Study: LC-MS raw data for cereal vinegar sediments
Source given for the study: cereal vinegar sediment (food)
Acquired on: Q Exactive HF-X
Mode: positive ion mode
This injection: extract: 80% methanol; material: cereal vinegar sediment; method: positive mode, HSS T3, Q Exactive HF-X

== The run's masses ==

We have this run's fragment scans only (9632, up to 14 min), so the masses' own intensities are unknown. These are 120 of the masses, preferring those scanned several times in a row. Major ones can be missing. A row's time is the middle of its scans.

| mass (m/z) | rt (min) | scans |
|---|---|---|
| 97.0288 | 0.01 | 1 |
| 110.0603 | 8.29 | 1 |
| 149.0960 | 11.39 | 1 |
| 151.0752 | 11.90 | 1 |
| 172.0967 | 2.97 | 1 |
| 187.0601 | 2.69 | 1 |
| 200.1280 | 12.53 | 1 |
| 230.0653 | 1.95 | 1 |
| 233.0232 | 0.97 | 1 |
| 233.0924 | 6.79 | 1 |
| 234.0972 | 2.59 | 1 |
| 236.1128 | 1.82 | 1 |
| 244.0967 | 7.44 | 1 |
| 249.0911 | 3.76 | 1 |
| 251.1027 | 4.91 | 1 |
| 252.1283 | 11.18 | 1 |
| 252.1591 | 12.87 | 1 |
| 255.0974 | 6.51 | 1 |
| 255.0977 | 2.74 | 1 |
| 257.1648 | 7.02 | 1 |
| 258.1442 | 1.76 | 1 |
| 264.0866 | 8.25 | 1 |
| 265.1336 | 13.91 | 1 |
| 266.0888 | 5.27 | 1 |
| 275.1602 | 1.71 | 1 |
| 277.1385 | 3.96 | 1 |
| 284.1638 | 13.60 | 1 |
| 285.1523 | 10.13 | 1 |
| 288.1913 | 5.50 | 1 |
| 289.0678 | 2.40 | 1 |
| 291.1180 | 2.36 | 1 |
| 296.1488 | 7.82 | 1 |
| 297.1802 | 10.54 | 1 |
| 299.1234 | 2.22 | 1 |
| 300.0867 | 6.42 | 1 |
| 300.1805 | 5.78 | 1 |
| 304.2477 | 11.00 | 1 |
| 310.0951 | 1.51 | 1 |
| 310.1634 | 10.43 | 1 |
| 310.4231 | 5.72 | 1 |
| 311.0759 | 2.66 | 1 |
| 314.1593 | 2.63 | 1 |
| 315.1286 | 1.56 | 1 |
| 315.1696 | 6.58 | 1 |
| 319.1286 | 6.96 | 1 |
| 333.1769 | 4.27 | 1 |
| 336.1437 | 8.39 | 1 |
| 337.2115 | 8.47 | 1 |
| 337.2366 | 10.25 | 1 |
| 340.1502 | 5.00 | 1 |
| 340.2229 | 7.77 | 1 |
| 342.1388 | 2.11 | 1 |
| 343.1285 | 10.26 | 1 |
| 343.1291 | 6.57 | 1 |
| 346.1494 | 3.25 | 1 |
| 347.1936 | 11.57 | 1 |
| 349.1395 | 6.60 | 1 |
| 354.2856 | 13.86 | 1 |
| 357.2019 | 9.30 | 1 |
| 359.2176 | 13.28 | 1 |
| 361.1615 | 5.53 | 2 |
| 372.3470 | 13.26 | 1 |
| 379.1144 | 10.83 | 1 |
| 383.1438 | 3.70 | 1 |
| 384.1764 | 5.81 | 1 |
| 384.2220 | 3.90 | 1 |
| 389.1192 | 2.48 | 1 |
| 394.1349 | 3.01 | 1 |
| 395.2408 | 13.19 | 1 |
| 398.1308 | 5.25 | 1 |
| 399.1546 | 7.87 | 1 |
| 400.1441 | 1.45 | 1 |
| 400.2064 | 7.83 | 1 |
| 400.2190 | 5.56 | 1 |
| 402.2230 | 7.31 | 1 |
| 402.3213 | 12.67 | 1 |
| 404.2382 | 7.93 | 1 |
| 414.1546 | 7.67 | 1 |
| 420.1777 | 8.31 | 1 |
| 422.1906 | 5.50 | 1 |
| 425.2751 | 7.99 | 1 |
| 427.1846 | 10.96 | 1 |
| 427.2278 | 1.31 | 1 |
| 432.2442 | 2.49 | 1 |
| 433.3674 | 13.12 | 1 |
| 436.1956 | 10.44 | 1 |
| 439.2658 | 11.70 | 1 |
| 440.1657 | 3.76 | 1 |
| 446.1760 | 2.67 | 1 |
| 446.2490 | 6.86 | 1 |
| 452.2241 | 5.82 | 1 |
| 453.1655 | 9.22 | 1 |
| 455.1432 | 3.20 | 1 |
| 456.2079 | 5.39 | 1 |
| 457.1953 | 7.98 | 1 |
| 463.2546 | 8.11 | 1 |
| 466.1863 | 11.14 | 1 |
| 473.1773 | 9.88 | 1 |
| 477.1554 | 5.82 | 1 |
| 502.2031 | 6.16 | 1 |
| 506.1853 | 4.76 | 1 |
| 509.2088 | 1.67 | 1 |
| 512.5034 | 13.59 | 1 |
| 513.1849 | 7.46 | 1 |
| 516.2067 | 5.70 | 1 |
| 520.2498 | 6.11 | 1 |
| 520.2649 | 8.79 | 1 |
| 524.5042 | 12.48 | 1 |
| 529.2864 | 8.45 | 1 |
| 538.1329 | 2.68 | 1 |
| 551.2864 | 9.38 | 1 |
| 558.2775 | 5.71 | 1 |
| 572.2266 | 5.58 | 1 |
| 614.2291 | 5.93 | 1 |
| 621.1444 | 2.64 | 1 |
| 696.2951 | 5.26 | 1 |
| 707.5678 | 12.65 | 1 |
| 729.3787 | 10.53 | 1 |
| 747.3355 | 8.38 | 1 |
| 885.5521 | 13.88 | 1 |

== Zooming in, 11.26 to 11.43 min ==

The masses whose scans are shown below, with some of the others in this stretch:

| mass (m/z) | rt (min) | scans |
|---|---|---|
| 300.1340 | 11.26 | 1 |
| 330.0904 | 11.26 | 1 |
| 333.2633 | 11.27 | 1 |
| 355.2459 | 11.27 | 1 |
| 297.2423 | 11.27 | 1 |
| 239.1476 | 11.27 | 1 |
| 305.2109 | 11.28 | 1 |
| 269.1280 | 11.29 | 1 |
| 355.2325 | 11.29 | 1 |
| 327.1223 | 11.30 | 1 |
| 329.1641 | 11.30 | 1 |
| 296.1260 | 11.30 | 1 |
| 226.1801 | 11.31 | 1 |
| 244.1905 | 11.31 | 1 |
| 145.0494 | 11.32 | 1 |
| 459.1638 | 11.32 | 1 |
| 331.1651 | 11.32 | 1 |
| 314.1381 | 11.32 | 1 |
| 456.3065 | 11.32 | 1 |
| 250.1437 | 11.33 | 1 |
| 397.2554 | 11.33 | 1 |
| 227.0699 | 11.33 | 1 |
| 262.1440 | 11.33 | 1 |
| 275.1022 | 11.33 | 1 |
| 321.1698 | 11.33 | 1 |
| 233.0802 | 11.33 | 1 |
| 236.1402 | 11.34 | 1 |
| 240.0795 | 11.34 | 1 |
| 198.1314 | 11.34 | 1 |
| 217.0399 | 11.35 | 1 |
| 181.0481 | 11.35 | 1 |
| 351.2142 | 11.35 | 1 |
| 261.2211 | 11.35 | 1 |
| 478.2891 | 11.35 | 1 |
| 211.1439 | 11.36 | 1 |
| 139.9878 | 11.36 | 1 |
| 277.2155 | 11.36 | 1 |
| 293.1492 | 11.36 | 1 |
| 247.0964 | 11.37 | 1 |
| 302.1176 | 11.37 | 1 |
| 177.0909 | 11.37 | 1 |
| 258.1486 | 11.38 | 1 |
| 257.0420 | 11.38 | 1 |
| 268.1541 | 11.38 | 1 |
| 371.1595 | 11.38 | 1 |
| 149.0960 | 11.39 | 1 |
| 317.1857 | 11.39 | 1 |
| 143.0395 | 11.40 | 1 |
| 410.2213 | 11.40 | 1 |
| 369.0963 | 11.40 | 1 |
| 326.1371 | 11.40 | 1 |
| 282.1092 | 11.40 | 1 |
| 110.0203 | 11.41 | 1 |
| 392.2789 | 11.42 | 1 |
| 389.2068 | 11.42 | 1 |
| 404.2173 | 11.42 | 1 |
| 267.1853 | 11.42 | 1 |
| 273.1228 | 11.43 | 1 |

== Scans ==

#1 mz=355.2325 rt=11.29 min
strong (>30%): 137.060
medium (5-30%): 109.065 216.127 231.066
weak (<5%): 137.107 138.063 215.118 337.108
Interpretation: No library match. Ranked ion formulas (unconfirmed): C16H35O8+ 0.67. If right, neutral C16H34O8, [M+H]+. Assuming C16H35O8+: peaks explained: 137.060 C8H9O2+, 109.065 C7H9O+.

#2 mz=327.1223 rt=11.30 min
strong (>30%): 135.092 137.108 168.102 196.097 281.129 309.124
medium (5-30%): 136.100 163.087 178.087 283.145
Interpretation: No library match. No confident formula. Fragments with one fitting formula: 137.108 C8H13N2+, 135.092 C8H11N2+.

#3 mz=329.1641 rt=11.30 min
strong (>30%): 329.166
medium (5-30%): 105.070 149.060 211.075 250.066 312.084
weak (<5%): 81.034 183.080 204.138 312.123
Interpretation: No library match. No confident formula. Fragments with one fitting formula: 105.070 C8H9+, 81.034 C5H5O+.

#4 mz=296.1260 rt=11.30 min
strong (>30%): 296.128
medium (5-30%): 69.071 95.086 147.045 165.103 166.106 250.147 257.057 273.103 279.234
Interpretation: Composition C16H19NNaO3+; not identified further. This ion alone may not settle the call.

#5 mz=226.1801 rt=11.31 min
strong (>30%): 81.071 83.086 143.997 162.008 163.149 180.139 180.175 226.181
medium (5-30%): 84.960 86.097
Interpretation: Ion formula probably C13H24NO2+. This scan alone may not settle the call. Estimated probability 0.82.
Annotated peaks:
  81.071: C6H9+ loss of C7H15NO2
  83.086: C6H11+ loss of C7H13NO2
  86.097: C5H12N+ loss of C8H12O2
  163.149: C12H19+ loss of CH5NO2
  180.139: C11H18NO+ loss of C2H6O
  180.175: C12H22N+ loss of CH2O2
  226.181: precursor

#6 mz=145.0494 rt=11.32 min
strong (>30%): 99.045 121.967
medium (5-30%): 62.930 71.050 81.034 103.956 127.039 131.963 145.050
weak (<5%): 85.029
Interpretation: Composition C6H9O4+; not identified further. Some main peaks are unassigned, so the spectrum may be mixed.

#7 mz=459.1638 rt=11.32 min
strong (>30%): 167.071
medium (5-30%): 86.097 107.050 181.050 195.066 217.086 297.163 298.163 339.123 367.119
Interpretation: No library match. No confident formula. Fragments with one fitting formula: 107.050 C7H7O+, 86.097 C5H12N+.

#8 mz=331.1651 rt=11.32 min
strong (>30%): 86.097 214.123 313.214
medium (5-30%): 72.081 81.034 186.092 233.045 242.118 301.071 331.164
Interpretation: Likely formula C18H22N2O4 ([M+H]+, ion C18H23N2O4+). Estimated probability 0.80.
Annotated peaks:
  72.081: C4H10N+
  81.034: C5H5O+
  86.097: C5H12N+
  186.092: C12H12NO+ loss of C6H11NO3
  214.123: C14H16NO+ loss of C4H7NO3
  242.118: C15H16NO2+ loss of C3H7NO2
  331.164: precursor
Possible structures for C18H22N2O4 [M+H]+ (probability):
  CC(Cc1c[nH]c2ccc3c(c12)CCCO3)NC(=O)CCC(=O)O (in silico), p=0.05
  Cn1cc(CCNC(=O)CCC(=O)O)c2c3c(ccc21)OCCC3 (in silico), p=0.05
  something else, p=0.90

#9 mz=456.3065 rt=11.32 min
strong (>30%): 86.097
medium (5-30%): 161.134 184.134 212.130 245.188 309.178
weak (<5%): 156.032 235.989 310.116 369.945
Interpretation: Likely formula C23H41N3O6 ([M+H]+, ion C23H42N3O6+). This ion alone may not settle the call. Estimated probability 0.89.
Annotated peaks:
  86.097: C5H12N+
  161.134: C12H17+
  184.134: C10H18NO2+
  212.130: C11H18NO3+
  245.188: C12H25N2O3+

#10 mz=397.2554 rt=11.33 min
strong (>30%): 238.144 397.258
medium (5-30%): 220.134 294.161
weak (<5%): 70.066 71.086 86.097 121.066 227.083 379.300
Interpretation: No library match. No confident formula. Fragments with one fitting formula: 86.097 C5H12N+, 71.086 C5H11+, 70.066 C4H8N+.

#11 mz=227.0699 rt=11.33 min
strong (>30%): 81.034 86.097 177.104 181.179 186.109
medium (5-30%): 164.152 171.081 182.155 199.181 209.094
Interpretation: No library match. No confident formula. Fragments with one fitting formula: 86.097 C5H12N+, 81.034 C5H5O+. Commonly read as 86.097 (leucine or isoleucine immonium), though other structures fit.

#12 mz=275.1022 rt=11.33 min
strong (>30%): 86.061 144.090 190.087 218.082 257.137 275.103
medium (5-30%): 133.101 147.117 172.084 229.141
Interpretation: Ion formula probably C14H15N2O4+. This spectrum alone may not be enough to confirm it. Estimated probability 0.64.
Annotated peaks:
  86.061: C4H8NO+ loss of C10H7NO3
  133.101: C10H13+ loss of C4H2N2O4
  147.117: C11H15+ loss of C3N2O4
  190.087: C11H12NO2+ loss of C3H3NO2
  218.082: C12H12NO3+ loss of C2H3NO
  275.103: precursor

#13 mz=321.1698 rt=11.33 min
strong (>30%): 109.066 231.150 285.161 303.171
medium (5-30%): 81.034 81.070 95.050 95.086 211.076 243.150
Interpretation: Ion formula probably C18H25O5+. This scan alone may not settle the call.

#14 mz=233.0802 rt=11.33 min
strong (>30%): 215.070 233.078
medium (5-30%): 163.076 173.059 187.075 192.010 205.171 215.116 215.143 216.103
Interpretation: Ion formula probably C13H13O4+.

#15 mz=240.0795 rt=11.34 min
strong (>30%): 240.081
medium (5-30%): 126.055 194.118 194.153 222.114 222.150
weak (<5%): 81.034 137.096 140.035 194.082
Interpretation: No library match. No confident formula. Fragments with one fitting formula: 137.096 C9H13O+, 126.055 C6H8NO2+, 81.034 C5H5O+.

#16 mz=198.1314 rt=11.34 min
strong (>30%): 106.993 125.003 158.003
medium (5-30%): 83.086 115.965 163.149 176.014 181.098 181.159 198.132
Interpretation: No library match. No confident formula. Fragments with one fitting formula: 83.086 C6H11+.

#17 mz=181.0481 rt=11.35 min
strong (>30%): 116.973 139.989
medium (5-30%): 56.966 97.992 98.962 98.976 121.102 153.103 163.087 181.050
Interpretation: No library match. No confident formula.

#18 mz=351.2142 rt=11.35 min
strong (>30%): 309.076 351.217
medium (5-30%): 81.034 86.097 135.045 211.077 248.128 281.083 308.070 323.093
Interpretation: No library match. No confident formula. Fragments with one fitting formula: 86.097 C5H12N+, 81.034 C5H5O+. Commonly read as 86.097 (leucine or isoleucine immonium), though other structures fit.

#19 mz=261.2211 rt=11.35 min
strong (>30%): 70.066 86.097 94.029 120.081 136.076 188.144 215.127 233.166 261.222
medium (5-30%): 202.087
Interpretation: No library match. No confident formula.

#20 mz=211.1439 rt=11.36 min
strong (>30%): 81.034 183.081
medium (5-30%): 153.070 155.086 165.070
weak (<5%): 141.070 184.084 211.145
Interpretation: Likely formula C11H18N2O2 ([M+H]+, ion C11H19N2O2+). Some main peaks are unassigned, so the spectrum may be mixed.

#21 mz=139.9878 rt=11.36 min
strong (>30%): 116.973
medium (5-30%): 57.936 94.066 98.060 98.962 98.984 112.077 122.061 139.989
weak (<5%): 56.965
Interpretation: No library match. No confident formula.

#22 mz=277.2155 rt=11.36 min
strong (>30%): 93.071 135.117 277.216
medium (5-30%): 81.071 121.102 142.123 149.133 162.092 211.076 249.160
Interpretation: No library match. No confident formula. Fragments with one fitting formula: 149.133 C11H17+, 135.117 C10H15+, 121.102 C9H13+, 93.071 C7H9+, 81.071 C6H9+.

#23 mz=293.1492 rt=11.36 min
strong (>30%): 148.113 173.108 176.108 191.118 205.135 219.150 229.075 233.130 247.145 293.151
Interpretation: Likely formula C15H20N2O4 ([M+H]+, ion C15H21N2O4+). Estimated probability 0.76.
Annotated peaks:
  148.113: C10H14N+ loss of C5H7NO4
  173.108: C11H13N2+ loss of C4H8O4
  176.108: C11H14NO+ loss of C4H7NO3
  191.118: C11H15N2O+ loss of C4H6O3
  205.135: C12H17N2O+ loss of C3H4O3
  219.150: C13H19N2O+ loss of C2H2O3
  229.075: C13H11NO3+•
  233.130: C13H17N2O2+ loss of C2H4O2
  247.145: C14H19N2O2+ loss of CH2O2
  293.151: precursor

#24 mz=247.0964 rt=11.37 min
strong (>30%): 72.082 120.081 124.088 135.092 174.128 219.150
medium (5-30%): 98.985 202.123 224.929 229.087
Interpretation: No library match. No confident formula. Losses from the precursor: H2O to 229.087. Fragments with one fitting formula: 135.092 C8H11N2+, 124.088 C6H10N3+.

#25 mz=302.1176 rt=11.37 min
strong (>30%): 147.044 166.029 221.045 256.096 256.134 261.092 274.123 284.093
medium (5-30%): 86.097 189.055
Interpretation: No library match. No confident formula. Losses from the precursor: CO to 274.123. Fragments with one fitting formula: 86.097 C5H12N+. Commonly read as 86.097 (leucine or isoleucine immonium), though other structures fit.

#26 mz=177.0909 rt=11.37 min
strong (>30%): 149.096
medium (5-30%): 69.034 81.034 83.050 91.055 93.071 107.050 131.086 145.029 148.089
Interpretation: Composition C11H13O2+; not identified further. Estimated probability 0.99.
Annotated peaks:
  69.034: C4H5O+ loss of C7H8O
  81.034: C5H5O+ loss of C6H8O
  83.050: C5H7O+ loss of C6H6O
  91.055: C7H7+ loss of C4H6O2
  93.071: C7H9+ loss of C4H4O2
  107.050: C7H7O+ loss of C4H6O
  131.086: C10H11+ loss of CH2O2
  149.096: C10H13O+ loss of CO

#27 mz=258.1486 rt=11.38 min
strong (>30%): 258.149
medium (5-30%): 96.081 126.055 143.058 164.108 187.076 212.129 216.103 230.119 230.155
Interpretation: Ion formula probably C16H20NO2+. Estimated probability 0.89.
Annotated peaks:
  96.081: C6H10N+ loss of C10H10O2
  126.055: C6H8NO2+ loss of C10H12
  164.108: C10H14NO+ loss of C6H6O
  187.076: C12H11O2+ loss of C4H9N
  216.103: C13H14NO2+ loss of C3H6
  230.119: C14H16NO2+ loss of C2H4
  230.155: C15H20NO+ loss of CO
  258.149: precursor

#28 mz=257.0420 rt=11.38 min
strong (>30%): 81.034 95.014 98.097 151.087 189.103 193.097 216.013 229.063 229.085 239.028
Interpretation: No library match. No confident formula. Fragments with one fitting formula: 95.014 C5H3O2+, 81.034 C5H5O+.

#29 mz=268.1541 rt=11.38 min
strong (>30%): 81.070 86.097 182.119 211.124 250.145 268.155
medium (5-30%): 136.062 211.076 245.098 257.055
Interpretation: Composition C14H22NO4+; not identified further. Estimated probability 0.97.
Annotated peaks:
  81.070: C6H9+ loss of C8H13NO4
  86.097: C5H12N+ loss of C9H10O4
  136.062: C4H10NO4+ loss of C10H12
  182.119: C10H16NO2+ loss of C4H6O2
  250.145: C14H20NO3+ loss of H2O
  268.155: precursor

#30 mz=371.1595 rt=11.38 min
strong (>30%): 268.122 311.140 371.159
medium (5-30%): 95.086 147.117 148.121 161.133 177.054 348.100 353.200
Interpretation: Ion formula probably C20H23N2O5+. Estimated probability 0.57.
Annotated peaks:
  95.086: C7H11+
  147.117: C11H15+
  161.133: C12H17+
  268.122: C16H16N2O2+•
  311.140: C18H19N2O3+ loss of C2H4O2
  371.159: precursor

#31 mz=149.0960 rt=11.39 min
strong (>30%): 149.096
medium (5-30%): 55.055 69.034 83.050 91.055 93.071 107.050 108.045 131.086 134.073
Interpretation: Composition C10H13O+; not identified further. Estimated probability 1.00.
Annotated peaks:
  55.055: C4H7+ loss of C6H6O
  69.034: C4H5O+ loss of C6H8
  83.050: C5H7O+ loss of C5H6
  91.055: C7H7+ loss of C3H6O
  93.071: C7H9+ loss of C3H4O
  107.050: C7H7O+ loss of C3H6
  131.086: C10H11+ loss of H2O
  134.073: C9H10O+•
  149.096: precursor

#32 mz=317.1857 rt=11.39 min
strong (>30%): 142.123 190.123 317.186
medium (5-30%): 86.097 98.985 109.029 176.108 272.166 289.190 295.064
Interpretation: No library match. Ranked ion formulas (unconfirmed): C18H25N2O3+ 0.46. Losses from the precursor: CH3NO to 272.166. Fragments with one fitting formula: 142.123 C8H16NO+, 109.029 C6H5O2+, 86.097 C5H12N+.

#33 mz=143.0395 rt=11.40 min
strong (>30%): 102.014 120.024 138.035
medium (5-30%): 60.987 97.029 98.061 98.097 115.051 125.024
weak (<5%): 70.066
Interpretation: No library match. No confident formula. Fragments with one fitting formula: 98.061 C5H8NO+.

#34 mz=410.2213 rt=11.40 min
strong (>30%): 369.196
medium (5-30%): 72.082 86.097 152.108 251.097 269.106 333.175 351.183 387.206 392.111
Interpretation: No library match. No confident formula. Fragments with one fitting formula: 152.108 C9H14NO+, 86.097 C5H12N+, 72.082 C4H10N+.

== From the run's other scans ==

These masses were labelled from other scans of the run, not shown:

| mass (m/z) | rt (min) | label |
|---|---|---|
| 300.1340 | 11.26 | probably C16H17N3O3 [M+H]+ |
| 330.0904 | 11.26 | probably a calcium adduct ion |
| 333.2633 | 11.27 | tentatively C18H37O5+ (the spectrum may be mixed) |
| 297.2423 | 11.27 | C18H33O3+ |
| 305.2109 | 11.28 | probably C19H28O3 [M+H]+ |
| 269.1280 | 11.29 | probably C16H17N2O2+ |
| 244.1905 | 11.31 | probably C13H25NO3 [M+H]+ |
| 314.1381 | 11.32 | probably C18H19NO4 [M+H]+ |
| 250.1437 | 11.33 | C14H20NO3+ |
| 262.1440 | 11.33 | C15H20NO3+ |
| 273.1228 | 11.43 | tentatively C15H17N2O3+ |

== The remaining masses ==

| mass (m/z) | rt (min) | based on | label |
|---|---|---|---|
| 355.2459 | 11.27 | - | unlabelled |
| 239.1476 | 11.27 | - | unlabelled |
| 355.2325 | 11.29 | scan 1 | unlabelled |
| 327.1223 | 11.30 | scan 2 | unlabelled |
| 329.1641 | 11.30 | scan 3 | unlabelled |
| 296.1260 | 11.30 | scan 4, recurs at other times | probably C16H19NNaO3+ (perhaps background, or a peak's tail) |
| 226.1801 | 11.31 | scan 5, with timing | probably [M+H-H2O]+ of the molecule that gives 244.1905 (C13H25NO3) |
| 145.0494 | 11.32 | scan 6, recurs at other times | probably C6H9O4+ (the spectrum may be mixed) (perhaps background, or a peak's tail) |
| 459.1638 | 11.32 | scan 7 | unlabelled |
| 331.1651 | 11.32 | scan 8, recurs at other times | probably C18H22N2O4 [M+H]+ (perhaps background, or a peak's tail) |
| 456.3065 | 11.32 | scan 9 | probably C23H41N3O6 [M+H]+ |
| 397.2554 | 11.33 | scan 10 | unlabelled |
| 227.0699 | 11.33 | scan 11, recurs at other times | unlabelled (perhaps background, or a peak's tail) |
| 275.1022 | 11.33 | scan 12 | tentatively C14H15N2O4+ |
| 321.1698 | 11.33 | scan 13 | tentatively C18H25O5+ |
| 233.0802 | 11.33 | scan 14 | tentatively C13H13O4+ |
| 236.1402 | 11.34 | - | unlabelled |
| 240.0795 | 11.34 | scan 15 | unlabelled |
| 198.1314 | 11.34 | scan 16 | unlabelled |
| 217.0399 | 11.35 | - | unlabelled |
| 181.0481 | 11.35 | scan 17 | unlabelled |
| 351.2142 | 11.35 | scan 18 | unlabelled |
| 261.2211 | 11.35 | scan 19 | unlabelled |
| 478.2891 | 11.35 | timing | probably [M+Na]+ of the molecule that gives 456.3065 (C23H41N3O6) |
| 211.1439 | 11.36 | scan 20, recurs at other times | probably C11H18N2O2 [M+H]+ (the spectrum may be mixed) (perhaps background, or a peak's tail) |
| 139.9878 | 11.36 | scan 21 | unlabelled |
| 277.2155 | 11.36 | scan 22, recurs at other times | unlabelled (perhaps background, or a peak's tail) |
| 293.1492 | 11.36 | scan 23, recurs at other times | probably C15H20N2O4 [M+H]+ (perhaps background, or a peak's tail) |
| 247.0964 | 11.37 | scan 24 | unlabelled |
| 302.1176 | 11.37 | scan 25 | unlabelled |
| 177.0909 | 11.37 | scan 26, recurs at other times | C11H13O2+ (perhaps background, or a peak's tail) |
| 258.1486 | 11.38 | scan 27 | tentatively C16H20NO2+ |
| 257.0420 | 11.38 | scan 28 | unlabelled |
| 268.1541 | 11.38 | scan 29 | C14H22NO4+ |
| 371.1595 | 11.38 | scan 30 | tentatively C20H23N2O5+ |
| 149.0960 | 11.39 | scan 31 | C10H13O+ |
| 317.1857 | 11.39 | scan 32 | unlabelled |
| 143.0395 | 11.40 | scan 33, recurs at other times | unlabelled (perhaps background, or a peak's tail) |
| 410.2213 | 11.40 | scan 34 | unlabelled |
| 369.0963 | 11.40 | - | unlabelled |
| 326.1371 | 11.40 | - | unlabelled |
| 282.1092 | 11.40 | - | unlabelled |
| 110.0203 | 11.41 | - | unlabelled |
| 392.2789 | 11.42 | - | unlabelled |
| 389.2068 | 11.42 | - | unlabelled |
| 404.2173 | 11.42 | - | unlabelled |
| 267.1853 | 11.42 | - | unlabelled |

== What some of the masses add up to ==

- At 11.31 min, 2 masses probably come from one molecule, C13H25NO3: 244.1905 [M+H]+ and 226.1801 [M+H-H2O]+.
- At 11.32 min, 2 masses probably come from one molecule, C23H41N3O6: 456.3065 [M+H]+ and 478.2891 [M+Na]+.